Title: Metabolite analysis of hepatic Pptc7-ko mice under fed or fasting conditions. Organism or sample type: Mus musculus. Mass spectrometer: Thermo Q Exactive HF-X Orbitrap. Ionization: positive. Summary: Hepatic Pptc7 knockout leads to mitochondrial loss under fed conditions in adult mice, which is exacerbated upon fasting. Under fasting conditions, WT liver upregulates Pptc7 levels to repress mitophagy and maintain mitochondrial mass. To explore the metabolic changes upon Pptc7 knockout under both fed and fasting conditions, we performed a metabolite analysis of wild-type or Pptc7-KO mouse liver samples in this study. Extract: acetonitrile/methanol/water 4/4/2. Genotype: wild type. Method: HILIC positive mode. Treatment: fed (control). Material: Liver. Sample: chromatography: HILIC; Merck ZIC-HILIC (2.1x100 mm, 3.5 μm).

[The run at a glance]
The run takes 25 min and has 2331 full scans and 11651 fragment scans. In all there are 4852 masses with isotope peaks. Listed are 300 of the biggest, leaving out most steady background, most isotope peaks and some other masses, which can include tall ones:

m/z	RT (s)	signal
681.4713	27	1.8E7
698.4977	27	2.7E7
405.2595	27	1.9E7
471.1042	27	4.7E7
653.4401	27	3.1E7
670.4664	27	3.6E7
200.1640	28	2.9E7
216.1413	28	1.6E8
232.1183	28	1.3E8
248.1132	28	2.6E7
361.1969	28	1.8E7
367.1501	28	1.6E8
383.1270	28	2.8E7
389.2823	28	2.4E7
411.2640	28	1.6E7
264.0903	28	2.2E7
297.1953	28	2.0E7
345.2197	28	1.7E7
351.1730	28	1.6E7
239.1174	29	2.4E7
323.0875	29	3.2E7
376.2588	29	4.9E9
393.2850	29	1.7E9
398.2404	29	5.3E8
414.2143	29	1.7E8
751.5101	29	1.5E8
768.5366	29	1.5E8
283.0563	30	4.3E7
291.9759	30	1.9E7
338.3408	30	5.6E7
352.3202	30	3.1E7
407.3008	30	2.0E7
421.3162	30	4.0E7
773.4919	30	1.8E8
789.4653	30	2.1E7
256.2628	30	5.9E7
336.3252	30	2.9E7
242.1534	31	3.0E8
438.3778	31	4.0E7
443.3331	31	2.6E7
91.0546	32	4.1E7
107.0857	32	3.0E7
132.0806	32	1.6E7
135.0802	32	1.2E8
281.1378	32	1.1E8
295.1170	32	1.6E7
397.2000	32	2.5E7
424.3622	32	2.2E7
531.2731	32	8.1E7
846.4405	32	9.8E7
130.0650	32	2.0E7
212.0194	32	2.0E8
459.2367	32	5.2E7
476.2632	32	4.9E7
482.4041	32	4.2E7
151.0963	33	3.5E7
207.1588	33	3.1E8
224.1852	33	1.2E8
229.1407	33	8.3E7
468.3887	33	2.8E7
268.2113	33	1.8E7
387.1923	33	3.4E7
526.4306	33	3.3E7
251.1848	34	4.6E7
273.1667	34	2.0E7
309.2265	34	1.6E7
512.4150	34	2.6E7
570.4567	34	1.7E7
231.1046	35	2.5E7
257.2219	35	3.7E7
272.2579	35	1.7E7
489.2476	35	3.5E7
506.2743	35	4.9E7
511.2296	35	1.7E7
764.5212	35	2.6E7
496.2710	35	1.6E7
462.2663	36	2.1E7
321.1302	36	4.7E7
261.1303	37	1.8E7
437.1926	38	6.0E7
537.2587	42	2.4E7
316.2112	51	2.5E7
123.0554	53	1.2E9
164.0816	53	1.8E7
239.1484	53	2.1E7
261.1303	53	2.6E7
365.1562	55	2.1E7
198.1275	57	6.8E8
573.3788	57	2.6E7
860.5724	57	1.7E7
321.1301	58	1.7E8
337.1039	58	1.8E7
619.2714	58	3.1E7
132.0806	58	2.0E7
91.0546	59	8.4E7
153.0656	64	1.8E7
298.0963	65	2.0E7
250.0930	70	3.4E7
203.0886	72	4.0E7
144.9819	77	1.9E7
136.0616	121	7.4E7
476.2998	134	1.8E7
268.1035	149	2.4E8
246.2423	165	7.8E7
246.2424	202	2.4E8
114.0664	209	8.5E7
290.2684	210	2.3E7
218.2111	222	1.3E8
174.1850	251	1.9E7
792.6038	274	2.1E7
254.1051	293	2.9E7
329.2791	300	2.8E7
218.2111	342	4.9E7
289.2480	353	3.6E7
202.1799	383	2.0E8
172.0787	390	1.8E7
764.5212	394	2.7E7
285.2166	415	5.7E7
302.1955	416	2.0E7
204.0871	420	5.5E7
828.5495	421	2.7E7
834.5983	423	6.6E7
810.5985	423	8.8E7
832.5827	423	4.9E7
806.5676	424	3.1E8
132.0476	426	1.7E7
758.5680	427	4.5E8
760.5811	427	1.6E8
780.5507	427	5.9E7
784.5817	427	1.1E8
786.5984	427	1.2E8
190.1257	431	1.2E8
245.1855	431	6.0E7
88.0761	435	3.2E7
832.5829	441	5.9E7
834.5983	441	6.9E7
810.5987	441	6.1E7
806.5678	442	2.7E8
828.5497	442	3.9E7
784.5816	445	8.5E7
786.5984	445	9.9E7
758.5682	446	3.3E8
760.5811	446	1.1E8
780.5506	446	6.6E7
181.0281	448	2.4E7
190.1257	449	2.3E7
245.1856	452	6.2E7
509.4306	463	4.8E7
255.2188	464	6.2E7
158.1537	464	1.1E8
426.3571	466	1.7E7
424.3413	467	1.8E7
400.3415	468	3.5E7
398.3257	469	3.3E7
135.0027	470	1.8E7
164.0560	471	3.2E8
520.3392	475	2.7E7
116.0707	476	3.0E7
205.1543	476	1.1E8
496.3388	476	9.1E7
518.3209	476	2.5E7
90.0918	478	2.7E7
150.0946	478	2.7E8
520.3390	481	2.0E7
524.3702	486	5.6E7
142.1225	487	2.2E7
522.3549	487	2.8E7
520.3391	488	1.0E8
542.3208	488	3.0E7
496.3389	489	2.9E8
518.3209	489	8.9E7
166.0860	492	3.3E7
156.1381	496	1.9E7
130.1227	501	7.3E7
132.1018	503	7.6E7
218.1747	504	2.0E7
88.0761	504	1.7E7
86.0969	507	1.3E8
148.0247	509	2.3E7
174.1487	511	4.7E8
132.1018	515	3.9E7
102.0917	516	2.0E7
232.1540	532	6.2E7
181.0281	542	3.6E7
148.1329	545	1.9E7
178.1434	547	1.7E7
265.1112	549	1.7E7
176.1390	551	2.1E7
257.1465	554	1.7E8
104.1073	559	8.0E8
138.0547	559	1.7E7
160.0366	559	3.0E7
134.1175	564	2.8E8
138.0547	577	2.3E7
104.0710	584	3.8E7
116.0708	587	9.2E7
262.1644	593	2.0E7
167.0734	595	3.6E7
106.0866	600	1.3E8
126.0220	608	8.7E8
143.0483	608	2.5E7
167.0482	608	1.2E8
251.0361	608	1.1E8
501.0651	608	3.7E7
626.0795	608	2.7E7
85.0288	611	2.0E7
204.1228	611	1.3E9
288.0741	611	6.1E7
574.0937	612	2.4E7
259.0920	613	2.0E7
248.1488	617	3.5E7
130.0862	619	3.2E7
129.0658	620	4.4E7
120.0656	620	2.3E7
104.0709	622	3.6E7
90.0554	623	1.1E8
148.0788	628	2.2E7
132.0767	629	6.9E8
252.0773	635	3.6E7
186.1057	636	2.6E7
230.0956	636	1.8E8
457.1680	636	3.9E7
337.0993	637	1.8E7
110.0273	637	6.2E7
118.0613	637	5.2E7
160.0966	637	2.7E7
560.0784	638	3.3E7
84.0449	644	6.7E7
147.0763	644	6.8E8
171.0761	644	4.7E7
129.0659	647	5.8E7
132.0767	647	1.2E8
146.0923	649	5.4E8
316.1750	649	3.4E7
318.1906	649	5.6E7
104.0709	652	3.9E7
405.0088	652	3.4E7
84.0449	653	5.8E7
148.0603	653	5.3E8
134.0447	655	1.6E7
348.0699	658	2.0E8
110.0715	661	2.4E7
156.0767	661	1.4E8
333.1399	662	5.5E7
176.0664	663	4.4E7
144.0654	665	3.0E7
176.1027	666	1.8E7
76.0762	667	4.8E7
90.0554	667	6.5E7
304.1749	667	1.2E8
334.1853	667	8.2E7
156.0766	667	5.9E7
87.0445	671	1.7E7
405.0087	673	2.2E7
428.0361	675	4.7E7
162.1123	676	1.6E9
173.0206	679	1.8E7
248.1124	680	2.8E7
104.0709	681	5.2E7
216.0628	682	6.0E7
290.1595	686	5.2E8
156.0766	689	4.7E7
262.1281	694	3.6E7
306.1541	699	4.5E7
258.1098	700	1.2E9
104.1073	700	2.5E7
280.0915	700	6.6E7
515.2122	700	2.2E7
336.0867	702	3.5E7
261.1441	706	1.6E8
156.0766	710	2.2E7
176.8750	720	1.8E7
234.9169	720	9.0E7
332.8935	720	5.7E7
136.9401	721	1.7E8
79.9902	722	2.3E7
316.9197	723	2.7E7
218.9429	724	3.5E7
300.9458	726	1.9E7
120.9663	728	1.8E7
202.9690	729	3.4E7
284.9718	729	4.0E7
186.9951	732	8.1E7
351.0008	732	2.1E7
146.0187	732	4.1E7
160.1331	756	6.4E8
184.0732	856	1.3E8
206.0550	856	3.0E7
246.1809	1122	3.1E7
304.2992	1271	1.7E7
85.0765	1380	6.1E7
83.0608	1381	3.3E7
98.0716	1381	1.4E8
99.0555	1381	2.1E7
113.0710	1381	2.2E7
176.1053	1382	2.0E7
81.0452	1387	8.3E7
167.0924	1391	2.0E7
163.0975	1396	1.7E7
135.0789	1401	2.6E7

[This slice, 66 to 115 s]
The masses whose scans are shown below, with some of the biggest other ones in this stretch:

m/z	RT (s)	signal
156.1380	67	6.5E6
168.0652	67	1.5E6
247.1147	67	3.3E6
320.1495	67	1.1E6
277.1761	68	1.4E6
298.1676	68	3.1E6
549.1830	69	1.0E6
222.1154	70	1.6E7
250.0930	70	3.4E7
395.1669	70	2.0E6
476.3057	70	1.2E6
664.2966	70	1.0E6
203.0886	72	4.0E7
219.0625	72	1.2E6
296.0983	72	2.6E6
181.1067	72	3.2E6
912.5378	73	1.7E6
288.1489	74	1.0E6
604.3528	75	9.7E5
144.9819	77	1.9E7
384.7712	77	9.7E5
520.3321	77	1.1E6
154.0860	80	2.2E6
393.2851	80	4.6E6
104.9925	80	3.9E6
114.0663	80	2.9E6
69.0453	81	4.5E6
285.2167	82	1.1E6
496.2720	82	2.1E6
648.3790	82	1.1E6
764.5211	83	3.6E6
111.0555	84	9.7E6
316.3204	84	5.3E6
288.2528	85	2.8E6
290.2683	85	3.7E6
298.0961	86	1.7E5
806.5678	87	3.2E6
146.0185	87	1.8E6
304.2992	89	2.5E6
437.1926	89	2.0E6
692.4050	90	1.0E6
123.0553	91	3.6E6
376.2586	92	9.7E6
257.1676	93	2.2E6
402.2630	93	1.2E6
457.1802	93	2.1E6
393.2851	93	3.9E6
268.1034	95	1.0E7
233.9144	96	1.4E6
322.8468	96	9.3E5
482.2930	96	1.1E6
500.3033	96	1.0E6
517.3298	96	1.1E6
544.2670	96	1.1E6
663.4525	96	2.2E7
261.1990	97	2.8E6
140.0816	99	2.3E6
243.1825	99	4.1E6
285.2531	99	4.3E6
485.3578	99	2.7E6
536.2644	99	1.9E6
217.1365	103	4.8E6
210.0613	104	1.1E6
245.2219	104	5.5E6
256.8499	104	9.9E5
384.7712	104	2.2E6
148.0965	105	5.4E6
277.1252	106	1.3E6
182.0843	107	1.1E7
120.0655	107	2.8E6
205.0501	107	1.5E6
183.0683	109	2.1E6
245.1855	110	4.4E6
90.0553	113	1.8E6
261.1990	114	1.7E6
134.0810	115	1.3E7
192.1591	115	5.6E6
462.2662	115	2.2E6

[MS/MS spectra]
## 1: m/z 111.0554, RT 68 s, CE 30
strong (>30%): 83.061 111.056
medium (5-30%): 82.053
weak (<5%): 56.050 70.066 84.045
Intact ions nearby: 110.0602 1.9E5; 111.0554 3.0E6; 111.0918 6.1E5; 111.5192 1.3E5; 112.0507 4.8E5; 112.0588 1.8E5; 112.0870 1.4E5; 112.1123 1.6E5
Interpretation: Tentatively Imidazole-4-acetaldehyde, O=CCc1c[nH]cn1 (C5H6N2O, [M+H]+). Estimated probability 0.58. Class: Azoles.
Chance of each structure for C5H6N2O [M+H]+: Imidazole-4-acetaldehyde, O=CCc1c[nH]cn1, p=58% | none of these, p=42%
Peak assignments: 83.061 C4H7N2+ | 111.056 C5H7N2O+ (precursor)

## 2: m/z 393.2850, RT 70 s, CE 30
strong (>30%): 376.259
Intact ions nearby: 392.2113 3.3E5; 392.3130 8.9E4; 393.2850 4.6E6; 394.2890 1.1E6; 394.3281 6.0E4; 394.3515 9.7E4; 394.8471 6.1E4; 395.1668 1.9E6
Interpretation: Tentatively CC(C)(C)C(=O)Nc1cc(NC(=O)C(C)(C)C)cc(NC(=O)C(C)(C)C)c1 (C21H33N3O3, [M+NH4]+). Estimated probability 0.55. Class: Benzene and substituted derivatives. A better scan would help confirm this.
Chance of each structure for C21H33N3O3 [M+NH4]+: CC(C)(C)C(=O)Nc1cc(NC(=O)C(C)(C)C)cc(NC(=O)C(C)(C)C)c1, p=55% | none of these, p=45%
Peak assignments: 376.259 C21H34N3O3+

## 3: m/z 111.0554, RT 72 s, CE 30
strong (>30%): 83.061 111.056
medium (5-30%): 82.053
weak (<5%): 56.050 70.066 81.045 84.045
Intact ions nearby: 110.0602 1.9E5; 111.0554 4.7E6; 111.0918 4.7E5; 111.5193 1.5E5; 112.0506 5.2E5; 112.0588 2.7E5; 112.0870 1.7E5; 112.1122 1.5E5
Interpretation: Tentatively Imidazole-4-acetaldehyde, O=CCc1c[nH]cn1 (C5H6N2O, [M+H]+). Estimated probability 0.59. Class: Azoles.
Chance of each structure for C5H6N2O [M+H]+: Imidazole-4-acetaldehyde, O=CCc1c[nH]cn1, p=59% | none of these, p=41%
Peak assignments: 83.061 C4H7N2+ | 111.056 C5H7N2O+ (precursor)

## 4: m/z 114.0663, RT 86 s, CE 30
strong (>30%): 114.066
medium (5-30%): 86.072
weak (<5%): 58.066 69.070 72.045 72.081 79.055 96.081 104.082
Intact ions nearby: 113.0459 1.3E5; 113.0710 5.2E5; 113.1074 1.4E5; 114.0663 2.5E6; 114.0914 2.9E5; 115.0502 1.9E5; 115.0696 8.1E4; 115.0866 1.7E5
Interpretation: [M+H]+ of C4H7N3O; a weak lead is Creatinine, CN1CC(=O)NC1=N or something close to it. Estimated probability 0.53. Class: Carboxylic acids and derivatives.
Chance of each structure: Creatinine, CN1CC(=O)NC1=N as [M+H]+, p=27% | Creatine, CN(CC(=O)O)C(=N)N as [M+H-H2O]+, p=7% | none of these, p=66%
Peak assignments: 58.066 C3H8N+ | 72.045 C3H6NO+ | 86.072 C3H8N3+ | 114.066 C4H8N3O+ (precursor)

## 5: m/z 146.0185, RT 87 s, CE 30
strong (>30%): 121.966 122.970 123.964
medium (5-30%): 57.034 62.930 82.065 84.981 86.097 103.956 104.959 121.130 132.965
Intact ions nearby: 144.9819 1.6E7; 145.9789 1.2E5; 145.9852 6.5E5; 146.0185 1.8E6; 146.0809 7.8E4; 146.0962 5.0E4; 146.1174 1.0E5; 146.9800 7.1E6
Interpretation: Likely inorganic or metal-containing ion. Estimated probability 0.80.

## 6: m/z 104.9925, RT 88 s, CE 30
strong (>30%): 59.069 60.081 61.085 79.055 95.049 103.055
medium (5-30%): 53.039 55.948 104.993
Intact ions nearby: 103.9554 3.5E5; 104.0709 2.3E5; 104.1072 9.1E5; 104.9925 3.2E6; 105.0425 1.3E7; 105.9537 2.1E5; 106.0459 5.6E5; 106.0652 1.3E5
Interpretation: Not annotated. The spectrum may be mixed.

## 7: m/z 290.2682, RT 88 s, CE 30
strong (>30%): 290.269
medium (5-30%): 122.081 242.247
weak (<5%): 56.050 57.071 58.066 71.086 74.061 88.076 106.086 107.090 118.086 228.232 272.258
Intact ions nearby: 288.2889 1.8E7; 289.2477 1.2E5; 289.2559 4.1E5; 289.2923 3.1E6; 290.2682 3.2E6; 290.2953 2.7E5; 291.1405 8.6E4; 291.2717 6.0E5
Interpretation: [M+H]+ of C16H35NO3; a weak lead is N,N-bis(2-hydroxyethyl)dodecan-1-amine oxide, CCCCCCCCCCCC[N+]([O-])(CCO)CCO or something close to it. Estimated probability 0.51. Class: Organonitrogen compounds.
Chance of each structure for C16H35NO3 [M+H]+: N,N-bis(2-hydroxyethyl)dodecan-1-amine oxide, CCCCCCCCCCCC[N+]([O-])(CCO)CCO, p=30% | none of these, p=70%
Peak assignments: 56.050 C3H6N+ | 57.071 C4H9+ | 58.066 C3H8N+ | 71.086 C5H11+ | 74.061 C3H8NO+ | 88.076 C4H10NO+ | 106.086 C4H12NO2+ | 118.086 C5H12NO2+ | 122.081 C4H12NO3+ | 228.232 C14H30NO+ | 242.247 C15H32NO+ | 272.258 C16H34NO2+ | 290.269 C16H36NO3+ (precursor)

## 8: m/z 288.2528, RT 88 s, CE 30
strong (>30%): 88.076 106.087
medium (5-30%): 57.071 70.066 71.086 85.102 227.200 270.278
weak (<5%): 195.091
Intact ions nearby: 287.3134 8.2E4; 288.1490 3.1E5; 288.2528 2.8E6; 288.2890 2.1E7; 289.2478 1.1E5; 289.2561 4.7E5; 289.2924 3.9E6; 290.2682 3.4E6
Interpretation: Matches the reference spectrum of Lauryl diethanolamide. Formula C16H33NO3, ion [M+H]+, structure CCCCCCCCCCCC(=O)N(CCO)CCO. Branching and double-bond position are not determined by this spectrum. (Fatty Acyls).
Peak assignments: 57.071 C4H9+ | 70.066 C4H8N+ | 71.086 C5H11+ | 85.102 C6H13+ | 88.076 C4H10NO+ | 106.087 C4H12NO2+ | 227.200 C14H27O2+

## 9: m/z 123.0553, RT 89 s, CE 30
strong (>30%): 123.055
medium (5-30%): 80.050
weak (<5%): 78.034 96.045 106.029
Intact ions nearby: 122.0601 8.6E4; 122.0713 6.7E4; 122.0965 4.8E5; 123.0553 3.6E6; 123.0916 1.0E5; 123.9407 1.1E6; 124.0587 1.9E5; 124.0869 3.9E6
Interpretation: Likely Nicotinamide, NC(=O)c1cccnc1 or a close isomer (C6H6N2O, [M+H]+). Estimated probability 0.73. Class: Pyridines and derivatives.
Chance of each structure for C6H6N2O [M+H]+: Nicotinamide, NC(=O)c1cccnc1, p=45% | none of these, p=55%
Peak assignments: 78.034 C5H4N+ | 80.050 C5H6N+ | 96.045 C5H6NO+ | 106.029 C6H4NO+ | 123.055 C6H7N2O+ (precursor)

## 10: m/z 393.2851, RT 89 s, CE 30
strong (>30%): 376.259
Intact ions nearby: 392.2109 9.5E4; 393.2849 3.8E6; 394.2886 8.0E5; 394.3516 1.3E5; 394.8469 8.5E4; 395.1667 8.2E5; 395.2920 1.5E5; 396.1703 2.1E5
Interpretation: Best ion formula, uncertain: C21H37N4O3+. A better scan would help confirm this. Estimated probability 0.76.
Chance of each structure for C21H33N3O3 [M+NH4]+: CC(C)(C)C(=O)Nc1cc(NC(=O)C(C)(C)C)cc(NC(=O)C(C)(C)C)c1, p=28% | CC(C)(C)C(=O)Nc1ccc(NC(=O)C(C)(C)C)c(NC(=O)C(C)(C)C)c1, p=4% | CC(C)CC(=O)Nc1cc(NC(=O)C(C)(C)C)cc(NC(=O)C(C)(C)C)c1, p=3% | none of these, p=65%
Peak assignments: 376.259 C21H34N3O3+

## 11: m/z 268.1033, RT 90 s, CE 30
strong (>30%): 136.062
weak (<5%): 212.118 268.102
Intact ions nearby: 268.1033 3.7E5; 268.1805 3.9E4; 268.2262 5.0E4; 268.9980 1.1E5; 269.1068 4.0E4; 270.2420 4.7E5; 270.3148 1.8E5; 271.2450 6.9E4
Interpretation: Best ion formula, uncertain: C10H14N5O4+. Estimated probability 0.55.
Peak assignments: 136.062 C5H6N5+ | 268.102 C10H14N5O4+ (precursor)

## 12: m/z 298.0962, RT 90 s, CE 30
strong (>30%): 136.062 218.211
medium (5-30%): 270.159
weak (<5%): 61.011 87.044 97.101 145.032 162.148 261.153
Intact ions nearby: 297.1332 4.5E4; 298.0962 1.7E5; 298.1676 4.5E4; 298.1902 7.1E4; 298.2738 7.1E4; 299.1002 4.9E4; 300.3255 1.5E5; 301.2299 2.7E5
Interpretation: Tentatively 5'-methylthioadenosine, CSCC1OC(n2cnc3c(N)ncnc32)C(O)C1O (C11H15N5O3S, [M+H]+). Estimated probability 0.55. Class: 5'-deoxyribonucleosides. The spectrum may be mixed.
Chance of each structure for C11H15N5O3S [M+H]+: 5'-methylthioadenosine, CSCC1OC(n2cnc3c(N)ncnc32)C(O)C1O, p=55% | none of these, p=45%
Peak assignments: 136.062 C5H6N5+

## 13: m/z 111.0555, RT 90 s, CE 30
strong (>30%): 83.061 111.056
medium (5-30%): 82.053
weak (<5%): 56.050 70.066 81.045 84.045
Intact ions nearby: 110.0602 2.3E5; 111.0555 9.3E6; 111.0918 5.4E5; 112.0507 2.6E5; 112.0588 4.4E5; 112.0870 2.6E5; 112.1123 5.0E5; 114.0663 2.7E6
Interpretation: Tentatively Imidazole-4-acetaldehyde, O=CCc1c[nH]cn1 (C5H6N2O, [M+H]+). Estimated probability 0.59. Class: Azoles.
Chance of each structure for C5H6N2O [M+H]+: Imidazole-4-acetaldehyde, O=CCc1c[nH]cn1, p=59% | none of these, p=41%
Peak assignments: 83.061 C4H7N2+ | 111.056 C5H7N2O+ (precursor)

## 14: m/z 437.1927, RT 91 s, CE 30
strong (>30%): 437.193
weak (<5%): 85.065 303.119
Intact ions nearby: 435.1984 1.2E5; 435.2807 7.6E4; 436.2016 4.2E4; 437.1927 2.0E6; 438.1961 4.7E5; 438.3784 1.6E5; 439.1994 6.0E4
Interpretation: Best ion formula, uncertain: C24H30NaO6+. A better scan would help confirm this.

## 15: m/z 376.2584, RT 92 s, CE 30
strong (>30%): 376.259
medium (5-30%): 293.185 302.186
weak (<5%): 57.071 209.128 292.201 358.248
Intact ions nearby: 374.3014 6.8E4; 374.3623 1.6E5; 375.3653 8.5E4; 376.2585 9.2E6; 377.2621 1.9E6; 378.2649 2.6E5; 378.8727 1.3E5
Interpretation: [M+H]+ of C21H33N3O3, probably CC(C)(C)C(=O)Nc1cc(NC(=O)C(C)(C)C)cc(NC(=O)C(C)(C)C)c1. Estimated probability 0.76. Class: Benzene and substituted derivatives.
Chance of each structure for C21H33N3O3 [M+H]+: CC(C)(C)C(=O)Nc1cc(NC(=O)C(C)(C)C)cc(NC(=O)C(C)(C)C)c1, p=76% | none of these, p=24%
Peak assignments: 57.071 C4H9+ (piece *C(C)(C)C) | 209.128 C11H17N2O2+ | 292.201 C16H26N3O2+ (piece *Nc1cc(NC(=O)C(C)(C)C)cc(NC(=O)C(C)(C)C)c1) | 293.185 C16H25N2O3+ | 302.186 C17H24N3O2+ | 358.248 C21H32N3O2+ | 376.259 C21H34N3O3+ (precursor)

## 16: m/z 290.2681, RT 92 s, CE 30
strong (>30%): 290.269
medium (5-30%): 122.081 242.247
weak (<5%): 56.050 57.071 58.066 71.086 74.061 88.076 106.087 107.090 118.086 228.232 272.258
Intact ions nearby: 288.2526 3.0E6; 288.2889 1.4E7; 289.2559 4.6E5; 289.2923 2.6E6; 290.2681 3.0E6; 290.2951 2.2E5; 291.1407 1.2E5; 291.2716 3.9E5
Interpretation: [M+H]+ of C16H35NO3; a weak lead is N,N-bis(2-hydroxyethyl)dodecan-1-amine oxide, CCCCCCCCCCCC[N+]([O-])(CCO)CCO or something close to it. Estimated probability 0.51. Class: Organonitrogen compounds.
Chance of each structure for C16H35NO3 [M+H]+: N,N-bis(2-hydroxyethyl)dodecan-1-amine oxide, CCCCCCCCCCCC[N+]([O-])(CCO)CCO, p=30% | none of these, p=70%
Peak assignments: 56.050 C3H6N+ | 57.071 C4H9+ | 58.066 C3H8N+ | 74.061 C3H8NO+ | 88.076 C4H10NO+ | 106.087 C4H12NO2+ | 118.086 C5H12NO2+ | 122.081 C4H12NO3+ | 228.232 C14H30NO+ | 242.247 C15H32NO+ | 272.258 C16H34NO2+ | 290.269 C16H36NO3+ (precursor)

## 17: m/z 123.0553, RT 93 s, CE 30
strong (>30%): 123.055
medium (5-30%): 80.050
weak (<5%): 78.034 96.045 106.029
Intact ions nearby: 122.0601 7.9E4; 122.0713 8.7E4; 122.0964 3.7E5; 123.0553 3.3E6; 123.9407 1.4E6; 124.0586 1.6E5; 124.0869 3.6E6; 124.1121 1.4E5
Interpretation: Likely Nicotinamide, NC(=O)c1cccnc1 or a close isomer (C6H6N2O, [M+H]+). Estimated probability 0.72. Class: Pyridines and derivatives.
Chance of each structure for C6H6N2O [M+H]+: Nicotinamide, NC(=O)c1cccnc1, p=45% | none of these, p=55%
Peak assignments: 78.034 C5H4N+ | 80.050 C5H6N+ | 96.045 C5H6NO+ | 106.029 C6H4NO+ | 123.055 C6H7N2O+ (precursor)

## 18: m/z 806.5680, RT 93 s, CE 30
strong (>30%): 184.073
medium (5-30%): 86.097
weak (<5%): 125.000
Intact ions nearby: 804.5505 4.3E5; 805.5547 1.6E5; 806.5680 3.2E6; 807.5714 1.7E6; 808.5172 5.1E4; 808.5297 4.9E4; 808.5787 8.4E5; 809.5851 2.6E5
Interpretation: Lipid PC 38:6 (C46H80NO8P, [M+H]+); chains and positions are not fixed. Estimated probability 0.97.
Peak assignments: 86.097 C5H12N+ | 184.073 C5H15NO4P+

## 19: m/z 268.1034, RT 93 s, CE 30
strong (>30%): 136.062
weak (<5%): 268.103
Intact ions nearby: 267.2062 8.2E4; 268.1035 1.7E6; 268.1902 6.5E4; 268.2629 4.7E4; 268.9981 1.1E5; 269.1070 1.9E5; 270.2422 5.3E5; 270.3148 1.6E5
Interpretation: The ion is C10H14N5O4+. Estimated probability 0.92.
Chance of each structure for C10H13N5O4 [M+H]+: 2-(hydroxymethyl)-5-(2-imino-1H-purin-9-yl)oxolane-3,4-diol, N=c1nc2c(c[nH]1)ncn2C1OC(CO)C(O)C1O, p=11% | Adenosine, Nc1ncnc2c1ncn2C1OC(CO)C(O)C1O, p=7% | 2-(6-aminopurin-9-yl)-5-methoxyoxolane-3,4-diol, COC1OC(n2cnc3c(N)ncnc32)C(O)C1O, p=4% | none of these, p=78%
Peak assignments: 136.062 C5H6N5+ | 268.103 C10H14N5O4+ (precursor)

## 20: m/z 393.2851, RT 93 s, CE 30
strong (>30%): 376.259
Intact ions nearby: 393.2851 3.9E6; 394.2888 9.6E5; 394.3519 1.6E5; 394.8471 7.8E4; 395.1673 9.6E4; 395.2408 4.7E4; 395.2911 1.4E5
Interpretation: Best ion formula, uncertain: C21H37N4O3+. A better scan would help confirm this. Estimated probability 0.76.
Chance of each structure for C21H33N3O3 [M+NH4]+: CC(C)(C)C(=O)Nc1cc(NC(=O)C(C)(C)C)cc(NC(=O)C(C)(C)C)c1, p=28% | CC(C)(C)C(=O)Nc1ccc(NC(=O)C(C)(C)C)c(NC(=O)C(C)(C)C)c1, p=4% | CC(C)CC(=O)Nc1cc(NC(=O)C(C)(C)C)cc(NC(=O)C(C)(C)C)c1, p=3% | none of these, p=65%
Peak assignments: 376.259 C21H34N3O3+

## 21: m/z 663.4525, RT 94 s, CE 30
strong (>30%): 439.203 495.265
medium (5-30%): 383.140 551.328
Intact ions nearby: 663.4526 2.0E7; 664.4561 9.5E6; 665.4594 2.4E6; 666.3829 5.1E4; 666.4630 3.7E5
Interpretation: C42H63O4P, seen as [M+H]+. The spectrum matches Tris(2,4-di-tert-butylphenyl)phosphate, CC(C)(C)c1ccc(OP(=O)(Oc2ccc(C(C)(C)C)cc2C(C)(C)C)Oc2ccc(C(C)(C)C)cc2C(C)(C)C)c(C(C)(C)C)c1 (MSI level 2). No standard was run, so an isomer is possible. (Organic phosphoric acids and derivatives).
Peak assignments: 439.203 C26H32O4P+ | 495.265 C30H40O4P+ | 551.328 C34H48O4P+

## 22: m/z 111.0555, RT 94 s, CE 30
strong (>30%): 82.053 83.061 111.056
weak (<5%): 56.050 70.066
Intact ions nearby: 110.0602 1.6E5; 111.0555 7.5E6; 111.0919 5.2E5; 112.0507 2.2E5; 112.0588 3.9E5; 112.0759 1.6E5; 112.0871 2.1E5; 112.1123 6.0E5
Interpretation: Tentatively Imidazole-4-acetaldehyde, O=CCc1c[nH]cn1 (C5H6N2O, [M+H]+). Estimated probability 0.59. Class: Azoles.
Chance of each structure for C5H6N2O [M+H]+: Imidazole-4-acetaldehyde, O=CCc1c[nH]cn1, p=59% | none of these, p=41%
Peak assignments: 83.061 C4H7N2+ | 111.056 C5H7N2O+ (precursor)

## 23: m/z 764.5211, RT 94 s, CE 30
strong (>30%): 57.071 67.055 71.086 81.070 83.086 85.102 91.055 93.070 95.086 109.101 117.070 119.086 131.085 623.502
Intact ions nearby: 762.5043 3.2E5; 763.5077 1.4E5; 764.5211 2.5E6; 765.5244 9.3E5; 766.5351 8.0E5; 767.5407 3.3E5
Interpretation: [M+H]+ of PE 38:6, C43H74NO8P (rule-based lipid annotation). Sum composition; the individual chains are not resolved.
Peak assignments: 57.071 C4H9+ | 67.055 C5H7+ | 71.086 C5H11+ | 81.070 C6H9+ | 83.086 C6H11+ | 85.102 C6H13+ | 91.055 C7H7+ | 93.070 C7H9+ | 95.086 C7H11+ | 109.101 C8H13+ | 117.070 C9H9+ | 119.086 C9H11+ | 131.085 C10H11+

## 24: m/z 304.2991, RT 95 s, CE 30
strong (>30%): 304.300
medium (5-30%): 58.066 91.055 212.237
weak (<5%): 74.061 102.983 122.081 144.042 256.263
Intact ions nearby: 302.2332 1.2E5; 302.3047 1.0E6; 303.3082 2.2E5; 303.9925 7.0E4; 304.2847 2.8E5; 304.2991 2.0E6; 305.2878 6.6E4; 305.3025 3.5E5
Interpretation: Benzododecinium, CCCCCCCCCCCC[N+](C)(C)Cc1ccccc1 or a close isomer (C21H38N, [M]+). Estimated probability 0.93. Class: Benzene and substituted derivatives.
Chance of each structure for C21H38N [M]+: Benzododecinium, CCCCCCCCCCCC[N+](C)(C)Cc1ccccc1, p=47% | none of these, p=53%
Peak assignments: 58.066 C3H8N+ | 91.055 C7H7+ | 212.237 C14H30N+ | 304.300 C21H38N+ (precursor)

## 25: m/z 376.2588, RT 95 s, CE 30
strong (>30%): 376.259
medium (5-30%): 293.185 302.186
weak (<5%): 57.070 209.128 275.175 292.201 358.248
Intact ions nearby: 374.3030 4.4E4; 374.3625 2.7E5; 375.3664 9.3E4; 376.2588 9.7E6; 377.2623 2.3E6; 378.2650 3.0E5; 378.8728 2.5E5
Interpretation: [M+H]+ of C21H33N3O3, probably CC(C)(C)C(=O)Nc1cc(NC(=O)C(C)(C)C)cc(NC(=O)C(C)(C)C)c1. Estimated probability 0.76. Class: Benzene and substituted derivatives.
Chance of each structure for C21H33N3O3 [M+H]+: CC(C)(C)C(=O)Nc1cc(NC(=O)C(C)(C)C)cc(NC(=O)C(C)(C)C)c1, p=76% | none of these, p=24%
Peak assignments: 57.070 C4H9+ (piece *C(C)(C)C) | 209.128 C11H17N2O2+ | 275.175 C16H23N2O2+ (piece *c1cc(NC(=O)C(C)(C)C)cc(NC(=O)C(C)(C)C)c1) | 292.201 C16H26N3O2+ (piece *Nc1cc(NC(=O)C(C)(C)C)cc(NC(=O)C(C)(C)C)c1) | 293.185 C16H25N2O3+ | 302.186 C17H24N3O2+ | 376.259 C21H34N3O3+ (precursor)

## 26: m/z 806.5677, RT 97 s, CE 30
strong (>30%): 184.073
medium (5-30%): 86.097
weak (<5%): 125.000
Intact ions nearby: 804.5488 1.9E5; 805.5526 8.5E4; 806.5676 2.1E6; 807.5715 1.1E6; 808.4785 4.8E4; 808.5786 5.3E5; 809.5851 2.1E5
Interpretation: Lipid PC 38:6 (C46H80NO8P, [M+H]+); chains and positions are not fixed. Estimated probability 0.97.
Peak assignments: 86.097 C5H12N+ | 184.073 C5H15NO4P+

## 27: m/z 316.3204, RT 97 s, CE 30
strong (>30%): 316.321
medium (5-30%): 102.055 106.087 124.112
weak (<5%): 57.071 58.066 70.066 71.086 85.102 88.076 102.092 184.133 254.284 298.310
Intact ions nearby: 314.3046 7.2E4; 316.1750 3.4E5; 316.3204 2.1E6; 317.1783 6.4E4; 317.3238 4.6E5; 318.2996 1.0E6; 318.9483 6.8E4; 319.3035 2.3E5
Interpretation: The ion is C19H42NO2+. Estimated probability 1.00.
Peak assignments: 57.071 C4H9+ | 58.066 C3H8N+ | 70.066 C4H8N+ | 71.086 C5H11+ | 85.102 C6H13+ | 88.076 C4H10NO+ | 102.092 C5H12NO+ | 106.087 C4H12NO2+ | 124.112 C8H14N+ | 254.284 C17H36N+ | 298.310 C19H40NO+ | 316.321 C19H42NO2+ (precursor)

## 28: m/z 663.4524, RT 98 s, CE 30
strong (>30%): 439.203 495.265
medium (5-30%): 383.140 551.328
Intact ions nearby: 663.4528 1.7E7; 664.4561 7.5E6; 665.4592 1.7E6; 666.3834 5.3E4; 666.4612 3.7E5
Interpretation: Tris(2,4-di-tert-butylphenyl)phosphate, C42H63O4P, [M+H]+, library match (level 2). SMILES CC(C)(C)c1ccc(OP(=O)(Oc2ccc(C(C)(C)C)cc2C(C)(C)C)Oc2ccc(C(C)(C)C)cc2C(C)(C)C)c(C(C)(C)C)c1 Regioisomers cannot be ruled out by MS2. (Organic phosphoric acids and derivatives).
Peak assignments: 383.140 C22H24O4P+ | 439.203 C26H32O4P+ | 495.265 C30H40O4P+ | 551.328 C34H48O4P+

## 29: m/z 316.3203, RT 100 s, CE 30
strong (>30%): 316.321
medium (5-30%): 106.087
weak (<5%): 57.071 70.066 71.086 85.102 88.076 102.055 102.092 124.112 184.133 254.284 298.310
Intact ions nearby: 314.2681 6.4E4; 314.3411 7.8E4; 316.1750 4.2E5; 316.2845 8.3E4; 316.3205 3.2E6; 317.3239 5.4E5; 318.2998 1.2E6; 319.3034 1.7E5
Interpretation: The ion is C19H42NO2+. Estimated probability 1.00.
Peak assignments: 57.071 C4H9+ | 70.066 C4H8N+ | 71.086 C5H11+ | 85.102 C6H13+ | 88.076 C4H10NO+ | 102.092 C5H12NO+ | 106.087 C4H12NO2+ | 124.112 C8H14N+ | 254.284 C17H36N+ | 298.310 C19H40NO+ | 316.321 C19H42NO2+ (precursor)

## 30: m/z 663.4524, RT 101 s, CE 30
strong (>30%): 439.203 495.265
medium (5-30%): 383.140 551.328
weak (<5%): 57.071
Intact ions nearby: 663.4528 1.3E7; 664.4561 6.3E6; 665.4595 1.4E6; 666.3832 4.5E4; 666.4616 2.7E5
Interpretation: Level 2: Tris(2,4-di-tert-butylphenyl)phosphate | C42H63O4P | [M+H]+ | CC(C)(C)c1ccc(OP(=O)(Oc2ccc(C(C)(C)C)cc2C(C)(C)C)Oc2ccc(C(C)(C)C)cc2C(C)(C)C)c(C(C)(C)C)c1. (Organic acids and derivatives / Organic phosphoric acids and derivatives).
Peak assignments: 383.140 C22H24O4P+ | 439.203 C26H32O4P+ | 495.265 C30H40O4P+ | 551.328 C34H48O4P+

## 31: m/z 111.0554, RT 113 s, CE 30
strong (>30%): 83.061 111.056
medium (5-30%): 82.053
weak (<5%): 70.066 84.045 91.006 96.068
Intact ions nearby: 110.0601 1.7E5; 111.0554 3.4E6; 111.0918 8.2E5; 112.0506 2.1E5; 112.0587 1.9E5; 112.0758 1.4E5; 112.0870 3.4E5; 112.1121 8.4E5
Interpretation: Tentatively Imidazole-4-acetaldehyde, O=CCc1c[nH]cn1 (C5H6N2O, [M+H]+). Estimated probability 0.58. Class: Azoles.
Chance of each structure for C5H6N2O [M+H]+: Imidazole-4-acetaldehyde, O=CCc1c[nH]cn1, p=58% | none of these, p=42%
Peak assignments: 83.061 C4H7N2+ | 111.056 C5H7N2O+ (precursor)

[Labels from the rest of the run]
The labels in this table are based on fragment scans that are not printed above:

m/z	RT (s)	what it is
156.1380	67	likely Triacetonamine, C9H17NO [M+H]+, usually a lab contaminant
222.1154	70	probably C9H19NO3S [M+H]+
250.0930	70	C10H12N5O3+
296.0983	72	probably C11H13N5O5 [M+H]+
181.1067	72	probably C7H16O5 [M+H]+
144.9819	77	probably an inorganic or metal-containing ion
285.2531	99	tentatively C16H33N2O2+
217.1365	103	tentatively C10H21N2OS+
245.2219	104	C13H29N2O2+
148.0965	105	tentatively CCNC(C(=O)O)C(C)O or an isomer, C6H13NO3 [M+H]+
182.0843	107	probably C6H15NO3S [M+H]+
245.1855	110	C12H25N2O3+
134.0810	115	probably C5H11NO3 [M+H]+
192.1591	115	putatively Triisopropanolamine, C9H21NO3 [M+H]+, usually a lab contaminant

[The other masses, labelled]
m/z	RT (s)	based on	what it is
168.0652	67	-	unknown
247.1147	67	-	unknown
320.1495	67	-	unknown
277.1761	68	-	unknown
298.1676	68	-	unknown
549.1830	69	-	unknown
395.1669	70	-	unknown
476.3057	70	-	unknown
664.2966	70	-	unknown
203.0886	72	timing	probably [M+Na]+ of the molecule that gives 181.1067 (C7H16O5)
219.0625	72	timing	probably [M+K]+ of the molecule that gives 181.1067 (C7H16O5)
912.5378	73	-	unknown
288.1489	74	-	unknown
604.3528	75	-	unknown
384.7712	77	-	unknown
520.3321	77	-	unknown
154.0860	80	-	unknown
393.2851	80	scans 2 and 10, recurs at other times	tentatively CC(C)(C)C(=O)Nc1cc(NC(=O)C(C)(C)C)cc(NC(=O)C(C)(C)C)c1, C21H33N3O3 [M+NH4]+, usually a lab contaminant (perhaps background, or a peak's tail)
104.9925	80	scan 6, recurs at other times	unknown (perhaps background, or a peak's tail)
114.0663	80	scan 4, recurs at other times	tentatively Creatinine or an isomer, C4H7N3O [M+H]+ (perhaps background, or a peak's tail)
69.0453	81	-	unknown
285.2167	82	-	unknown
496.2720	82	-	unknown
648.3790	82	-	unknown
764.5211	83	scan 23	PE 38:6, C43H74NO8P [M+H]+
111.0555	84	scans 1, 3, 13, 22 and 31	tentatively Imidazole-4-acetaldehyde, C5H6N2O [M+H]+
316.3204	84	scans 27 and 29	C19H42NO2+
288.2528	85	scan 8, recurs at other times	putatively Lauryl diethanolamide or an isomer, C16H33NO3 [M+H]+, usually a lab contaminant (perhaps background, or a peak's tail)
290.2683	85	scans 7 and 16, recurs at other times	tentatively N,N-bis(2-hydroxyethyl)dodecan-1-amine oxide or an isomer, C16H35NO3 [M+H]+, usually a lab contaminant (perhaps background, or a peak's tail)
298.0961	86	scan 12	tentatively 5'-methylthioadenosine, C11H15N5O3S [M+H]+ (the spectrum may be mixed)
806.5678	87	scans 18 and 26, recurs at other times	PC 38:6, C46H80NO8P [M+H]+ (perhaps background, or a peak's tail)
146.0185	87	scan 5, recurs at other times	probably an inorganic or metal-containing ion (perhaps background, or a peak's tail)
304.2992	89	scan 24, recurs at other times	Benzododecinium or an isomer, C21H38N [M]+, usually a lab contaminant (perhaps background, or a peak's tail)
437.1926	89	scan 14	tentatively C24H30NaO6+
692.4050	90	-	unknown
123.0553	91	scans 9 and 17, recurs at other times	likely Nicotinamide or an isomer, C6H6N2O [M+H]+ (perhaps background, or a peak's tail)
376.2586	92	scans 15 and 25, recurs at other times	likely CC(C)(C)C(=O)Nc1cc(NC(=O)C(C)(C)C)cc(NC(=O)C(C)(C)C)c1, C21H33N3O3 [M+H]+, usually a lab contaminant (perhaps background, or a peak's tail)
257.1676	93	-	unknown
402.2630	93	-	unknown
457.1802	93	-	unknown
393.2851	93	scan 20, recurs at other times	tentatively C21H37N4O3+ (perhaps background, or a peak's tail)
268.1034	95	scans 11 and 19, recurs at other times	tentatively C10H14N5O4+ (perhaps background, or a peak's tail)
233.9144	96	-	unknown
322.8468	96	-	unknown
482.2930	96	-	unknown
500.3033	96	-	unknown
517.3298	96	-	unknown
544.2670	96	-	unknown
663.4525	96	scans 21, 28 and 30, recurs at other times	putatively Tris(2,4-di-tert-butylphenyl)phosphate, C42H63O4P [M+H]+, usually a lab contaminant (perhaps background, or a peak's tail)
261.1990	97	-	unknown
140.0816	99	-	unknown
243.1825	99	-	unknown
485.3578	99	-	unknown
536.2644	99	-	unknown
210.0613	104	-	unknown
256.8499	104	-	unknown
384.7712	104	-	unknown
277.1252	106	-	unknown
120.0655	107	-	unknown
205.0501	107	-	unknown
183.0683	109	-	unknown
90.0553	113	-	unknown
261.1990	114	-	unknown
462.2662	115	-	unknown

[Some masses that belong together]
- At 72 s, 3 masses probably come from one molecule, C7H16O5: 181.1067 [M+H]+, 203.0886 [M+Na]+ and 219.0625 [M+K]+.